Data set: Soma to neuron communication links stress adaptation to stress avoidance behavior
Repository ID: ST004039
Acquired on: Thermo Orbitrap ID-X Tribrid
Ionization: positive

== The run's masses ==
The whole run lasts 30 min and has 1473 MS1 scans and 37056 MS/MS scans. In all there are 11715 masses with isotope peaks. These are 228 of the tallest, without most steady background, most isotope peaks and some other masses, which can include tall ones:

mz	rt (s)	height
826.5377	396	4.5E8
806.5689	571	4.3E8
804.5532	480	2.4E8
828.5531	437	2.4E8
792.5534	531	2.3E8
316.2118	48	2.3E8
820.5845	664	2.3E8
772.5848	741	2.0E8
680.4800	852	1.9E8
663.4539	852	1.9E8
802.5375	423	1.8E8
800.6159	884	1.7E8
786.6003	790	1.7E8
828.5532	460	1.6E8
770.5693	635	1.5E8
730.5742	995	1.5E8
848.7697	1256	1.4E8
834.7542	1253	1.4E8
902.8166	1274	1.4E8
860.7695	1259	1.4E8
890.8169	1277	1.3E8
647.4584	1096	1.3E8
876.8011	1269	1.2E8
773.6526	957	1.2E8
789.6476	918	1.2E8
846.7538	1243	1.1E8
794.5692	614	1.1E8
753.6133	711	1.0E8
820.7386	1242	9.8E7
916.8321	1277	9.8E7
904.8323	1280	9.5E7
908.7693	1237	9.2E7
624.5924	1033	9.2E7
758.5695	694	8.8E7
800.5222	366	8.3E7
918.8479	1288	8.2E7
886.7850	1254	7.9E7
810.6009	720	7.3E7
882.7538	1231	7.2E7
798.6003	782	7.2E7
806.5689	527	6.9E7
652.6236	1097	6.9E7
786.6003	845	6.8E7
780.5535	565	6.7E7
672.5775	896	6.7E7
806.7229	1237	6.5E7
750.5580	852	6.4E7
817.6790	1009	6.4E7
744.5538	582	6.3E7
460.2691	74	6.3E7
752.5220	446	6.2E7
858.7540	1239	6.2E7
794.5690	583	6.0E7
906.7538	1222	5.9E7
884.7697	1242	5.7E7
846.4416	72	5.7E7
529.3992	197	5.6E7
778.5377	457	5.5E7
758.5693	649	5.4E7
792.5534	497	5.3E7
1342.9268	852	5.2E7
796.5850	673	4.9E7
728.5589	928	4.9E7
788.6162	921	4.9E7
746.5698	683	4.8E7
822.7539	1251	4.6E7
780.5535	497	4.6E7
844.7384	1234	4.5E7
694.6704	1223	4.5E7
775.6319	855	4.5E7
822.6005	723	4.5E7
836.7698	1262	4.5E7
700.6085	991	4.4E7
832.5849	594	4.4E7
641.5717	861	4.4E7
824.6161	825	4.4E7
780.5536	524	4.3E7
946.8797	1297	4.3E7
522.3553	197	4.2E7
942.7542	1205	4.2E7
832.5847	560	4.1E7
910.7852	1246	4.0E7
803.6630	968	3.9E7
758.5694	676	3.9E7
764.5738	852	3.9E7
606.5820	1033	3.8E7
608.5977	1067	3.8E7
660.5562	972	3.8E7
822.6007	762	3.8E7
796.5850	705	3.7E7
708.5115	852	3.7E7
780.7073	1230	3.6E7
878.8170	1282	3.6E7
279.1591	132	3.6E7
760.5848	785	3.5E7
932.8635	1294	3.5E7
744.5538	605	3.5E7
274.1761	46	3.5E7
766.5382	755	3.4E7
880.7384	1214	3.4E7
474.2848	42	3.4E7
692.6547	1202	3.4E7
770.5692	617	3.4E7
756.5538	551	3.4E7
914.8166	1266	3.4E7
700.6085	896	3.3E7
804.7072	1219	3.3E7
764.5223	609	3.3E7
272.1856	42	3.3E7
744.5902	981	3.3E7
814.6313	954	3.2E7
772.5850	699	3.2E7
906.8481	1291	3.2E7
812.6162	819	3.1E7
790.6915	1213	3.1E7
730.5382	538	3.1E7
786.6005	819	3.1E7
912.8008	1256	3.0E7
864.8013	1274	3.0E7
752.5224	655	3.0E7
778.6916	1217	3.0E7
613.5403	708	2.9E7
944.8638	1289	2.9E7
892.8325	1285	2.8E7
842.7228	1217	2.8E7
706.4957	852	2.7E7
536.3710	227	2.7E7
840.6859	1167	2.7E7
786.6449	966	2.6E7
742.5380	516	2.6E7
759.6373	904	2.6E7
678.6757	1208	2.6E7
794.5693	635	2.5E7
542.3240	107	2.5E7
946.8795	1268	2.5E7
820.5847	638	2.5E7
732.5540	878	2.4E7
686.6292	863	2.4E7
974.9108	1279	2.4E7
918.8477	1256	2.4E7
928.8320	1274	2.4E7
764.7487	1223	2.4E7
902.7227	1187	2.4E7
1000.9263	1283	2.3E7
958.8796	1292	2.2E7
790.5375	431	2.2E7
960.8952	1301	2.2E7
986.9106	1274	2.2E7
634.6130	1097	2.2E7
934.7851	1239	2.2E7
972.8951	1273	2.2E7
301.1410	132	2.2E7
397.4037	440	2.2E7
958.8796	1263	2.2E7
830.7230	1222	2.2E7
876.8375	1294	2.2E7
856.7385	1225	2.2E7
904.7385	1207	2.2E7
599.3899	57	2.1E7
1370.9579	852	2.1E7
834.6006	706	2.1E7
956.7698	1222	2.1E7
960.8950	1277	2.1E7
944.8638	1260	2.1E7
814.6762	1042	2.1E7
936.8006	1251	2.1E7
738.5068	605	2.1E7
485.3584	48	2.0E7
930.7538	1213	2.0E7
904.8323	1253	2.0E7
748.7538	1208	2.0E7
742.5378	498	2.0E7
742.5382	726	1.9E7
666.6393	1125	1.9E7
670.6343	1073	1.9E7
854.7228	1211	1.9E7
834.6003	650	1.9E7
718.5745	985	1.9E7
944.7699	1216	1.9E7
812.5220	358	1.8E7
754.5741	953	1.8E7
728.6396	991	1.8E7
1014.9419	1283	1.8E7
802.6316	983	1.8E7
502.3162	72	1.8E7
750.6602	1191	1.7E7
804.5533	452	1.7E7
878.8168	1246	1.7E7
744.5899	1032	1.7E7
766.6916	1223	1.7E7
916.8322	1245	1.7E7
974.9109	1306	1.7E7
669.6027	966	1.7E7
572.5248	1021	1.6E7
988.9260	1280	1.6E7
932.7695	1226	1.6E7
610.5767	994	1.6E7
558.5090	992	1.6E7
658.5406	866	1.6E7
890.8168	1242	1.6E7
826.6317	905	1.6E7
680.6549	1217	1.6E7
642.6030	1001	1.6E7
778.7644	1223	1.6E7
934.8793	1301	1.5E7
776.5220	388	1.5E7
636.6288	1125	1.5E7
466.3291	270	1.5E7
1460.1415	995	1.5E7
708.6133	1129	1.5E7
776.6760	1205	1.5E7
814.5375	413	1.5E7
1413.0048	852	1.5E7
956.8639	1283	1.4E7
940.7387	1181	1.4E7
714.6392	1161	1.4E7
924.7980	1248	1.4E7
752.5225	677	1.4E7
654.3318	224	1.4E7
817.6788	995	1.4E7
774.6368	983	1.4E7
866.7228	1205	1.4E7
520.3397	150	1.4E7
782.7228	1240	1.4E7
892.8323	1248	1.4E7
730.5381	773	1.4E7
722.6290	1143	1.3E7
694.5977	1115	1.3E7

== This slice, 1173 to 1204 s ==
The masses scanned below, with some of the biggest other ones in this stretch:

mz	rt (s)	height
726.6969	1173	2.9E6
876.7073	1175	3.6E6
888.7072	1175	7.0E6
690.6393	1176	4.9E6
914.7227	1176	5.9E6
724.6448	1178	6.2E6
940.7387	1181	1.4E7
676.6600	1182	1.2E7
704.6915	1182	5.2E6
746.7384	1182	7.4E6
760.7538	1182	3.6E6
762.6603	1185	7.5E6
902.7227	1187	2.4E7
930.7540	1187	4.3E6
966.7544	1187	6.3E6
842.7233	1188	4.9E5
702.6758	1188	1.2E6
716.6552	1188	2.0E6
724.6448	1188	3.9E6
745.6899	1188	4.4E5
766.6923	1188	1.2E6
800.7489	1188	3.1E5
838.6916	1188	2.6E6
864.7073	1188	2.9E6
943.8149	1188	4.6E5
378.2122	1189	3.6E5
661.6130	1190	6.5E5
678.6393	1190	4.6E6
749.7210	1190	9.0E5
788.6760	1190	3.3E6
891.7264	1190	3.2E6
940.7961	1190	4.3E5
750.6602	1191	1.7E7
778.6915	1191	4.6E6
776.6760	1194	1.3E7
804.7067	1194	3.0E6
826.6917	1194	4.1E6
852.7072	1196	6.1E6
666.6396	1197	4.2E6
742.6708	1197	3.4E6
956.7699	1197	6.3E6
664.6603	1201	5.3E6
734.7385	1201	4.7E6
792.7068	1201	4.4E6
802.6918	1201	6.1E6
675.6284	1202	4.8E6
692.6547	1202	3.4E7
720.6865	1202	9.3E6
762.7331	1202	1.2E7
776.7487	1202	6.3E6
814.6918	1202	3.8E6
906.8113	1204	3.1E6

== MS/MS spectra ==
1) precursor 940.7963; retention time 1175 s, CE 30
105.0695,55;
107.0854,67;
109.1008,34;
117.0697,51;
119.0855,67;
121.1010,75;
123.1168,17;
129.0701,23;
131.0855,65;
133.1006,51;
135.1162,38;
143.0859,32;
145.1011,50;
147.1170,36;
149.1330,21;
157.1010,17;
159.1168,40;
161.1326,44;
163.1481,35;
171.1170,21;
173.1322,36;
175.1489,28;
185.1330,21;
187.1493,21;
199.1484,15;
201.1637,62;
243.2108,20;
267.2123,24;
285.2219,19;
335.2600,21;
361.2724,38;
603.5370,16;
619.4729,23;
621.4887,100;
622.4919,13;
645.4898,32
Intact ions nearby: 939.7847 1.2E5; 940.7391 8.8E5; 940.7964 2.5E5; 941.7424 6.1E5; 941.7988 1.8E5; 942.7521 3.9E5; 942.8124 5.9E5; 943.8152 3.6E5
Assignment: Ion formula probably C59H106NO7+. (p = 0.55) The spectrum may be mixed.
Peak assignments:
- 105.0695 C8H9+
- 107.0854 C8H11+
- 109.1008 C8H13+
- 117.0697 C9H9+
- 119.0855 C9H11+
- 121.1010 C9H13+
- 123.1168 C9H15+
- 129.0701 C10H9+
- 131.0855 C10H11+
- 133.1006 C10H13+
- 135.1162 C10H15+
- 143.0859 C11H11+
- 145.1011 C11H13+
- 147.1170 C11H15+
- 149.1330 C11H17+
- 157.1010 C12H13+
- 159.1168 C12H15+
- 161.1326 C12H17+
- 163.1481 C12H19+
- 171.1170 C13H15+
- 173.1322 C13H17+
- 185.1330 C14H17+
- 199.1484 C15H19+
- 201.1637 C15H21+
- 243.2108 C18H27+
- 335.2600 C24H33N+•
- 361.2724 C23H37O3+
- 603.5370 C42H69NO+•

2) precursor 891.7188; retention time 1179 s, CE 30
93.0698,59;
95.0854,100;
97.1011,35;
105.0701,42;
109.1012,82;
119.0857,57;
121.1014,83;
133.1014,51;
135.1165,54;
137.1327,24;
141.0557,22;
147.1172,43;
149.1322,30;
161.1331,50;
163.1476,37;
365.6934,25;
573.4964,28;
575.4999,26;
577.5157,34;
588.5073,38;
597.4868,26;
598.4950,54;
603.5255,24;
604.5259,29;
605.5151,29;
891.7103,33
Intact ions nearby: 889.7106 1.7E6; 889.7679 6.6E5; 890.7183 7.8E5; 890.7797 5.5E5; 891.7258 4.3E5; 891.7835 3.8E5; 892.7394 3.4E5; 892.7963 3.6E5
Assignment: Ion formula probably C56H95N2O6+. This ion alone may not settle the call. (p = 0.87).
Peak assignments:
- 93.0698 C7H9+
- 95.0854 C7H11+
- 97.1011 C7H13+
- 105.0701 C8H9+
- 109.1012 C8H13+
- 119.0857 C9H11+
- 121.1014 C9H13+
- 133.1014 C10H13+
- 135.1165 C10H15+
- 137.1327 C10H17+
- 147.1172 C11H15+
- 149.1322 C11H17+
- 161.1331 C12H17+
- 163.1476 C12H19+
- 573.4964 C36H65N2O3+
- 575.4999 C32H67N2O6+
- 577.5157 C32H69N2O6+
- 597.4868 C39H65O4+
- 598.4950 C39H66O4+•
- 603.5255 C41H67N2O+
- 605.5151 C41H67NO2+•
- 891.7103 C56H95N2O6+ precursor

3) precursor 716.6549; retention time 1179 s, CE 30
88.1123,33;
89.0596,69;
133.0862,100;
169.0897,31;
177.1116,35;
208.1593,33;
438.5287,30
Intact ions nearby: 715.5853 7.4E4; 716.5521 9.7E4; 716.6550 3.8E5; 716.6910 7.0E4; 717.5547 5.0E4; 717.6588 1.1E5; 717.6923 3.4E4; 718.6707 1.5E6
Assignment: Ion formula probably C46H86NO4+. This spectrum alone may not be enough to confirm it. (p = 0.62)

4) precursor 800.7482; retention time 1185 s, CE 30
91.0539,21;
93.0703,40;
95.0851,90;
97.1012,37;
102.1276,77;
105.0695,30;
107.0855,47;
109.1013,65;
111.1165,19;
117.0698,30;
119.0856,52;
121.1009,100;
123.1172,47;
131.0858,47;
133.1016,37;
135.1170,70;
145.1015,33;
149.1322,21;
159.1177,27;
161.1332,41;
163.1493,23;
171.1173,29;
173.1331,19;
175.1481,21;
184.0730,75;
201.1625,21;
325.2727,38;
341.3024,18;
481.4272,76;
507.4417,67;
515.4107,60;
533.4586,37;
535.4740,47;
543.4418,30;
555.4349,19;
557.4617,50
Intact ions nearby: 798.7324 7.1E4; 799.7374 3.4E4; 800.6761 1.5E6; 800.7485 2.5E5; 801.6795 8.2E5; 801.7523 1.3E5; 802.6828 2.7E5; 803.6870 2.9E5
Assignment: By mass alone: 149.1322 C11H17+, 135.1170 C10H15+, 131.0858 C10H11+, 121.1009 C9H13+, 119.0856 C9H11+, 117.0698 C9H9+, 111.1165 C8H15+, 109.1013 C8H13+, 107.0855 C8H11+, 105.0695 C8H9+, 102.1276 C6H16N+, 97.1012 C7H13+, 95.0851 C7H11+, 91.0539 C7H7+. The spectrum may be mixed.

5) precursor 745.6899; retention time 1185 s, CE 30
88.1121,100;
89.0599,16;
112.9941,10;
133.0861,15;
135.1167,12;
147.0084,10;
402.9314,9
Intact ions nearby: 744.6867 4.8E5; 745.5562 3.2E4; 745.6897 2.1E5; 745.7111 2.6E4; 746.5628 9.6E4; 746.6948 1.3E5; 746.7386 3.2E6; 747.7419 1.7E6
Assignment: Ion formula probably C48H90NO4+. What was isolated is the M+1 isotope of that ion. (p = 0.66)

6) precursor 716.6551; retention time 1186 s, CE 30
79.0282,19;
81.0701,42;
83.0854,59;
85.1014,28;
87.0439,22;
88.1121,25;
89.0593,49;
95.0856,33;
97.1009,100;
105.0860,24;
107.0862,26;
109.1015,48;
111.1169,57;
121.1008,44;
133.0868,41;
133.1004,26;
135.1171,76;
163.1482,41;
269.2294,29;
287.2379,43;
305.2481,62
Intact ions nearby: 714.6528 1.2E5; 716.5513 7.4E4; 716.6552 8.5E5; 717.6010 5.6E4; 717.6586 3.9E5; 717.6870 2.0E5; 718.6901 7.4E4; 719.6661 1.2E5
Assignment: Ion formula probably C46H86NO4+. (p = 0.61).
Peak assignments:
- 81.0701 C6H9+
- 83.0854 C6H11+
- 85.1014 C6H13+
- 87.0439 C4H7O2+
- 95.0856 C7H11+
- 97.1009 C7H13+
- 107.0862 C8H11+
- 109.1015 C8H13+
- 111.1169 C8H15+
- 121.1008 C9H13+
- 133.1004 C10H13+
- 135.1171 C10H15+
- 163.1482 C12H19+

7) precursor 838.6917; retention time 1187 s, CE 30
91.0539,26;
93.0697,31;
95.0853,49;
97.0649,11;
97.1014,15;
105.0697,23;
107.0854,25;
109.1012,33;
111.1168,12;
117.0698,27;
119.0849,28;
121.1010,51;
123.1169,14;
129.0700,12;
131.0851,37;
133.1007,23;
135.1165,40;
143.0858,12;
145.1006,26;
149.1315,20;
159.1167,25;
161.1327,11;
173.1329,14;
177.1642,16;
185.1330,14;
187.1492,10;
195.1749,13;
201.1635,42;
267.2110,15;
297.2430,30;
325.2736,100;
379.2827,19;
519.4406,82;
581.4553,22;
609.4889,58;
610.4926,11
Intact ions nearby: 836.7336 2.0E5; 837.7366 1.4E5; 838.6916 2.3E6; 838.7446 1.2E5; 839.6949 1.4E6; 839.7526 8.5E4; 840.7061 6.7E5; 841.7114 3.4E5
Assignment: triacylglycerol; TG 50:7; C53H88O6; [M+NH4]+.
Peak assignments:
- 91.0539 C7H7+
- 93.0697 C7H9+
- 95.0853 C7H11+
- 97.0649 C6H9O+
- 97.1014 C7H13+
- 105.0697 C8H9+
- 107.0854 C8H11+
- 109.1012 C8H13+
- 111.1168 C8H15+
- 117.0698 C9H9+
- 119.0849 C9H11+
- 121.1010 C9H13+
- 123.1169 C9H15+
- 129.0700 C10H9+
- 131.0851 C10H11+
- 133.1007 C10H13+
- 135.1165 C10H15+
- 143.0858 C11H11+
- 145.1006 C11H13+
- 149.1315 C11H17+
- 159.1167 C12H15+
- 161.1327 C12H17+
- 173.1329 C13H17+
- 177.1642 C13H21+
- 185.1330 C14H17+
- 195.1749 C13H23O+
- 201.1635 C15H21+
- 267.2110 C20H27+
- 325.2736 C20H37O3+
- 379.2827 C23H39O4+
- 519.4406 C33H59O4+
- 581.4553 C38H61O4+

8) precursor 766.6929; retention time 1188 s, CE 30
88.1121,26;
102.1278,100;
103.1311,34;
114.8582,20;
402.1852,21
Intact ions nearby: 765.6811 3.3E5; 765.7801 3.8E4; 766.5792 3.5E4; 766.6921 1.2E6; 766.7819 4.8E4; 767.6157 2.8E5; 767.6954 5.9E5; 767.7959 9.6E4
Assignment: Ion formula probably C47H92NO6+. A better scan would help confirm this. (p = 0.83)

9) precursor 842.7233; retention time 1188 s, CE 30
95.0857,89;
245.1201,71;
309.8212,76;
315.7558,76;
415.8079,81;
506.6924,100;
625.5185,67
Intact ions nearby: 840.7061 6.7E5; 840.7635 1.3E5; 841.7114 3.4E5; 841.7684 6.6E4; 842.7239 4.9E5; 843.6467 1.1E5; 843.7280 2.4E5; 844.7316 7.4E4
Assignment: Ion formula probably C53H96NO6+.

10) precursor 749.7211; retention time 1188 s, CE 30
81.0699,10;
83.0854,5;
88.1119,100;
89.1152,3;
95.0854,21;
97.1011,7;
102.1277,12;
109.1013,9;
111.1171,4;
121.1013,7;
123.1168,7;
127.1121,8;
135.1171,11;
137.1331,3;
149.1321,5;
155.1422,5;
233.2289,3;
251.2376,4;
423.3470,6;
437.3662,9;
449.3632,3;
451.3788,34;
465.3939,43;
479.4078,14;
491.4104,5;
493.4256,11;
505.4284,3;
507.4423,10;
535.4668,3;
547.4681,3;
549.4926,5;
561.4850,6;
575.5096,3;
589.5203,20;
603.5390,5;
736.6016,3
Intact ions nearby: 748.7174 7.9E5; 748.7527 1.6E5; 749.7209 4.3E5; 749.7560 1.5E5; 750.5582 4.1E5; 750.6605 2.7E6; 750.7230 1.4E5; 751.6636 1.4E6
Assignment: By mass alone: 149.1321 C11H17+, 135.1171 C10H15+, 123.1168 C9H15+, 121.1013 C9H13+, 109.1013 C8H13+, 102.1277 C6H16N+, 97.1011 C7H13+, 95.0854 C7H11+, 88.1119 C5H14N+, 83.0854 C6H11+, 81.0699 C6H9+.

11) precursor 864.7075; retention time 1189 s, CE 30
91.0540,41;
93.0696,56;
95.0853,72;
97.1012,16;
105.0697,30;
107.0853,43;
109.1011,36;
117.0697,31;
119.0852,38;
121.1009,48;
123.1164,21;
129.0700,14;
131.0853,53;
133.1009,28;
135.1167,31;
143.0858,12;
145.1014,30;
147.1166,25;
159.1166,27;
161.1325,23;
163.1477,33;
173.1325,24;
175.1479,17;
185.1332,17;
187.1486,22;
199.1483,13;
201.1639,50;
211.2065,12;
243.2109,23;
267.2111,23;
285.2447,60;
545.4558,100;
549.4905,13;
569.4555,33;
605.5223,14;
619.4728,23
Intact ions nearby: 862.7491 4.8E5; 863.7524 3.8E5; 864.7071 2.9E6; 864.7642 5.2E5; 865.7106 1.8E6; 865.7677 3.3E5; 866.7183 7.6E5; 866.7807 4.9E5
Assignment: Composition C55H94NO6+; not identified further. (p = 0.99).
Peak assignments:
- 91.0540 C7H7+
- 93.0696 C7H9+
- 95.0853 C7H11+
- 97.1012 C7H13+
- 105.0697 C8H9+
- 107.0853 C8H11+
- 109.1011 C8H13+
- 117.0697 C9H9+
- 119.0852 C9H11+
- 121.1009 C9H13+
- 123.1164 C9H15+
- 129.0700 C10H9+
- 131.0853 C10H11+
- 133.1009 C10H13+
- 135.1167 C10H15+
- 143.0858 C11H11+
- 145.1014 C11H13+
- 147.1166 C11H15+
- 159.1166 C12H15+
- 161.1325 C12H17+
- 163.1477 C12H19+
- 173.1325 C13H17+
- 175.1479 C13H19+
- 187.1486 C14H19+
- 199.1483 C15H19+
- 201.1639 C15H21+
- 243.2109 C18H27+
- 267.2111 C20H27+
- 285.2447 C20H31N+•
- 545.4558 C35H61O4+
- 549.4905 C38H63NO+•
- 569.4555 C37H61O4+
- 619.4728 C41H63O4+

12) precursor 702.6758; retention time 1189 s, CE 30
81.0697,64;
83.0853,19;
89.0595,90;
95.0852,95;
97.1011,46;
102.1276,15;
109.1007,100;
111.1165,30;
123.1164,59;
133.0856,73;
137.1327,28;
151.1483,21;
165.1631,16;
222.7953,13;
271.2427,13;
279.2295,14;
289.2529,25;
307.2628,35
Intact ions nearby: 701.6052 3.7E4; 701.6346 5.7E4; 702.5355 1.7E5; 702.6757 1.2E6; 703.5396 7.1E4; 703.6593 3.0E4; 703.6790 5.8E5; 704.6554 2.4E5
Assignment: By mass alone: 165.1631 C12H21+, 151.1483 C11H19+, 137.1327 C10H17+, 133.0856 C6H13O3+, 123.1164 C9H15+, 111.1165 C8H15+, 109.1007 C8H13+, 102.1276 C6H16N+, 97.1011 C7H13+, 95.0852 C7H11+, 89.0595 C4H9O2+, 83.0853 C6H11+, 81.0697 C6H9+.

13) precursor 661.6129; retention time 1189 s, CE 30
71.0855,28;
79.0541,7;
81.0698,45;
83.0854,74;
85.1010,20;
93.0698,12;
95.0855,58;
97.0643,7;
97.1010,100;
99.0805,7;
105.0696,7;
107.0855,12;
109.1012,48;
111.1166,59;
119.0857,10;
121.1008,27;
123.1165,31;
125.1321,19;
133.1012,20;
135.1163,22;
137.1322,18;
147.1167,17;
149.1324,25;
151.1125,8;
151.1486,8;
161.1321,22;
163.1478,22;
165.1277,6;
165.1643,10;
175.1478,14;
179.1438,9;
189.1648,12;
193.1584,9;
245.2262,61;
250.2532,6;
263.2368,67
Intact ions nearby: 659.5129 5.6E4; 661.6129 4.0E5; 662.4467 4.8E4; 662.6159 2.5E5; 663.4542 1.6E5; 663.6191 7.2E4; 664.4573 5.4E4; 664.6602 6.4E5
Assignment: Ion formula probably C43H81O4+. (p = 0.75).
Peak assignments:
- 71.0855 C5H11+
- 79.0541 C6H7+
- 81.0698 C6H9+
- 83.0854 C6H11+
- 85.1010 C6H13+
- 93.0698 C7H9+
- 95.0855 C7H11+
- 97.0643 C6H9O+
- 97.1010 C7H13+
- 99.0805 C6H11O+
- 105.0696 C8H9+
- 107.0855 C8H11+
- 109.1012 C8H13+
- 111.1166 C8H15+
- 119.0857 C9H11+
- 121.1008 C9H13+
- 123.1165 C9H15+
- 125.1321 C9H17+
- 133.1012 C10H13+
- 135.1163 C10H15+
- 137.1322 C10H17+
- 147.1167 C11H15+
- 149.1324 C11H17+
- 151.1486 C11H19+
- 161.1321 C12H17+
- 163.1478 C12H19+
- 165.1277 C11H17O+
- 165.1643 C12H21+
- 175.1478 C13H19+
- 193.1584 C13H21O+
- 245.2262 C18H29+
- 263.2368 C18H31O+

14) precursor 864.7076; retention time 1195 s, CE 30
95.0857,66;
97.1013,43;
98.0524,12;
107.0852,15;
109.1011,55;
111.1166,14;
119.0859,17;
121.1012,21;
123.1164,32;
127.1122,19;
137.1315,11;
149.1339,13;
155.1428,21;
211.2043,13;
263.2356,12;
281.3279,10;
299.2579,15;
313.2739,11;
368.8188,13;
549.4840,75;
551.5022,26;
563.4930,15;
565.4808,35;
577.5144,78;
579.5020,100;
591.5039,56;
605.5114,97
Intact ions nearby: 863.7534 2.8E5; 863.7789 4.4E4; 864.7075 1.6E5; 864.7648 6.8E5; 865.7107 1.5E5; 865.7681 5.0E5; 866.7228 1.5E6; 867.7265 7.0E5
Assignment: Composition C55H94NO6+; not identified further. A better scan would help confirm this. (p = 0.97) The spectrum may be mixed.
Peak assignments:
- 95.0857 C7H11+
- 97.1013 C7H13+
- 107.0852 C8H11+
- 109.1011 C8H13+
- 111.1166 C8H15+
- 119.0859 C9H11+
- 121.1012 C9H13+
- 123.1164 C9H15+
- 127.1122 C8H15O+
- 137.1315 C10H17+
- 155.1428 C10H19O+
- 263.2356 C18H31O+
- 299.2579 C18H35O3+
- 313.2739 C19H37O3+
- 551.5022 C35H67O4+
- 565.4808 C35H65O5+
- 605.5114 C38H69O5+

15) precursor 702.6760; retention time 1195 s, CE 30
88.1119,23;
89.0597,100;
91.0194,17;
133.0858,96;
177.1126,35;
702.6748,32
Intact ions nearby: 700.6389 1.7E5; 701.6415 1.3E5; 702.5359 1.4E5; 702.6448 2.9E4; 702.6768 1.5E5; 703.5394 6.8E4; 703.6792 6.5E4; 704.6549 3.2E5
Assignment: A weak lead: Cer 44:0;O2, C44H89NO3, [M+Na]+. This ion alone may not settle the call. (p = 0.54) The spectrum may be mixed.
Peak assignments:
- 88.1119 C5H14N+
- 702.6748 C44H89NNaO3+ precursor

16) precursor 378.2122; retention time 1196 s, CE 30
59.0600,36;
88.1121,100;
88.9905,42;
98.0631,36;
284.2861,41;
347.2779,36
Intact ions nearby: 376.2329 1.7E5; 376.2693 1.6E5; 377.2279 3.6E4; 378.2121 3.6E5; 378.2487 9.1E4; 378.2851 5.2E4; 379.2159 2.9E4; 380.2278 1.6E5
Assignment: Ion formula probably C17H32NO8+. A better scan would help confirm this. Some main peaks are unassigned, so the spectrum may be mixed.

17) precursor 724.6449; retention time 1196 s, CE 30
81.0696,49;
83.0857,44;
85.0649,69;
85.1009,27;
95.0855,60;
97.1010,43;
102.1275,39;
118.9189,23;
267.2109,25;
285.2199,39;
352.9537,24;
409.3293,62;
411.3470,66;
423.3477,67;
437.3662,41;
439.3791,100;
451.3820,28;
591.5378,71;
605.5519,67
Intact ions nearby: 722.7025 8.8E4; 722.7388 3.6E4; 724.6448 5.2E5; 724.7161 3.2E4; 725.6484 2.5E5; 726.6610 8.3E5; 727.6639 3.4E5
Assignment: Composition C44H86NO6+; not identified further. (p = 0.92).
Peak assignments:
- 81.0696 C6H9+
- 83.0857 C6H11+
- 85.0649 C5H9O+
- 85.1009 C6H13+
- 95.0855 C7H11+
- 97.1010 C7H13+
- 267.2109 C20H27+
- 285.2199 C20H29O+
- 411.3470 C25H47O4+
- 591.5378 C41H69NO+•
- 605.5519 C42H71NO+•

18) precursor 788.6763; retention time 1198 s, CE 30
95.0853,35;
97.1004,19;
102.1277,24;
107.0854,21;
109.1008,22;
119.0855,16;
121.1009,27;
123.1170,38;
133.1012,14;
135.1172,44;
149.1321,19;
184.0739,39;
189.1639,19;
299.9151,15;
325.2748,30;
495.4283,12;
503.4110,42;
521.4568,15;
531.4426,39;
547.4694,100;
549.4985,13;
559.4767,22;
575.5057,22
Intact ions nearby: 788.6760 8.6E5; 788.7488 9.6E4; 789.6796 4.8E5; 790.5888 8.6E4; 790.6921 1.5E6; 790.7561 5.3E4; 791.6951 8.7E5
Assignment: The ion is best explained as C49H90NO6+.
Peak assignments:
- 95.0853 C7H11+
- 97.1004 C7H13+
- 102.1277 C6H16N+
- 107.0854 C8H11+
- 109.1008 C8H13+
- 119.0855 C9H11+
- 121.1009 C9H13+
- 123.1170 C9H15+
- 133.1012 C10H13+
- 135.1172 C10H15+
- 149.1321 C11H17+
- 189.1639 C14H21+
- 521.4568 C33H61O4+

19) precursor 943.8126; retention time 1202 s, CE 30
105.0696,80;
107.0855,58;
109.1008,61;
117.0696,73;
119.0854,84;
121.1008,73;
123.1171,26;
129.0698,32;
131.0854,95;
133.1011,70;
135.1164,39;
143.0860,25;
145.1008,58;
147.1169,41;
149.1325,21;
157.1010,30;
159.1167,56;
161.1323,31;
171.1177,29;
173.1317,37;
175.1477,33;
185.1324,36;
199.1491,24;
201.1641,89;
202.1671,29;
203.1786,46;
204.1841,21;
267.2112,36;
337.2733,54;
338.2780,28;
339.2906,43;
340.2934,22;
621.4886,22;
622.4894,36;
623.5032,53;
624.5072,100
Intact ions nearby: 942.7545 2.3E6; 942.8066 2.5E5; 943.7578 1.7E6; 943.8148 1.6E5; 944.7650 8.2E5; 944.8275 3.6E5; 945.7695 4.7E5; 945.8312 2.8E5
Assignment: By mass alone: 161.1323 C12H17+, 159.1167 C12H15+, 157.1010 C12H13+, 149.1325 C11H17+, 147.1169 C11H15+, 145.1008 C11H13+, 135.1164 C10H15+, 133.1011 C10H13+, 131.0854 C10H11+, 129.0698 C10H9+, 121.1008 C9H13+, 119.0854 C9H11+, 117.0696 C9H9+, 109.1008 C8H13+, 107.0855 C8H11+, 105.0696 C8H9+. The spectrum may be mixed.

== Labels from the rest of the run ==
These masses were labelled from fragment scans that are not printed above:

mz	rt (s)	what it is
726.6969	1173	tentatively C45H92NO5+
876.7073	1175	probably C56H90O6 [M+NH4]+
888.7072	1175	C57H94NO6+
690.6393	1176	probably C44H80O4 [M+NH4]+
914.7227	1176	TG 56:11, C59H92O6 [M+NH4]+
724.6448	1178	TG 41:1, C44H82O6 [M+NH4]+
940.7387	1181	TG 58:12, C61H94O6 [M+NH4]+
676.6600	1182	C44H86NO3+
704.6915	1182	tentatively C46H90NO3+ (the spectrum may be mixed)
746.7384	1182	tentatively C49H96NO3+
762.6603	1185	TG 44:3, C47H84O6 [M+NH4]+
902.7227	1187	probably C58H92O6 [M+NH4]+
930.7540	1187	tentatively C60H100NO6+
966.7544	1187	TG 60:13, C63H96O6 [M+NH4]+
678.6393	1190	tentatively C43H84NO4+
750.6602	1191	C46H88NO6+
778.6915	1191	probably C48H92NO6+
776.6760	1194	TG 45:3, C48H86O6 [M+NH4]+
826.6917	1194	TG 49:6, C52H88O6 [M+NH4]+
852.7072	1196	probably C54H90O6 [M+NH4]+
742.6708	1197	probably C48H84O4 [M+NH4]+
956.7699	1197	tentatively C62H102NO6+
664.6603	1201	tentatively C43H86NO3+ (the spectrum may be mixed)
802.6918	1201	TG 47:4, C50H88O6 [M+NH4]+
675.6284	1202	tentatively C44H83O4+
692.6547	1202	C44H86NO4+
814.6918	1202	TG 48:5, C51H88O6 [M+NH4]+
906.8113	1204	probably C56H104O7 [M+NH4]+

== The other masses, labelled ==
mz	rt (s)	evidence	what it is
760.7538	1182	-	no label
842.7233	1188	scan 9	tentatively C53H96NO6+
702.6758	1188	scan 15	tentatively Cer 44:0;O2, C44H89NO3 [M+Na]+ (the spectrum may be mixed)
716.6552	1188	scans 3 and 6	tentatively C46H86NO4+
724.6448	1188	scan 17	C44H86NO6+
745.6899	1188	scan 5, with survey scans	probably an isotope peak of 744.6865
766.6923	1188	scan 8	tentatively C47H92NO6+
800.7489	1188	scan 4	no label
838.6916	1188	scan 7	TG 50:7, C53H88O6 [M+NH4]+
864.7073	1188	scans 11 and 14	C55H94NO6+
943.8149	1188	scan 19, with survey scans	probably an isotope peak of 942.8120
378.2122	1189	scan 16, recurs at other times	tentatively C17H32NO8+ (the spectrum may be mixed) (perhaps background, or a peak's tail)
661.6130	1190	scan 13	tentatively C43H81O4+
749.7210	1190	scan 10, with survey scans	probably an isotope peak of 748.7175
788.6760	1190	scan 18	C49H90NO6+
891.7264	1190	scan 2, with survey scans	probably an isotope peak of 890.7229, and not the ion that its scan alone suggests
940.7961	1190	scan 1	tentatively C59H106NO7+ (the spectrum may be mixed)
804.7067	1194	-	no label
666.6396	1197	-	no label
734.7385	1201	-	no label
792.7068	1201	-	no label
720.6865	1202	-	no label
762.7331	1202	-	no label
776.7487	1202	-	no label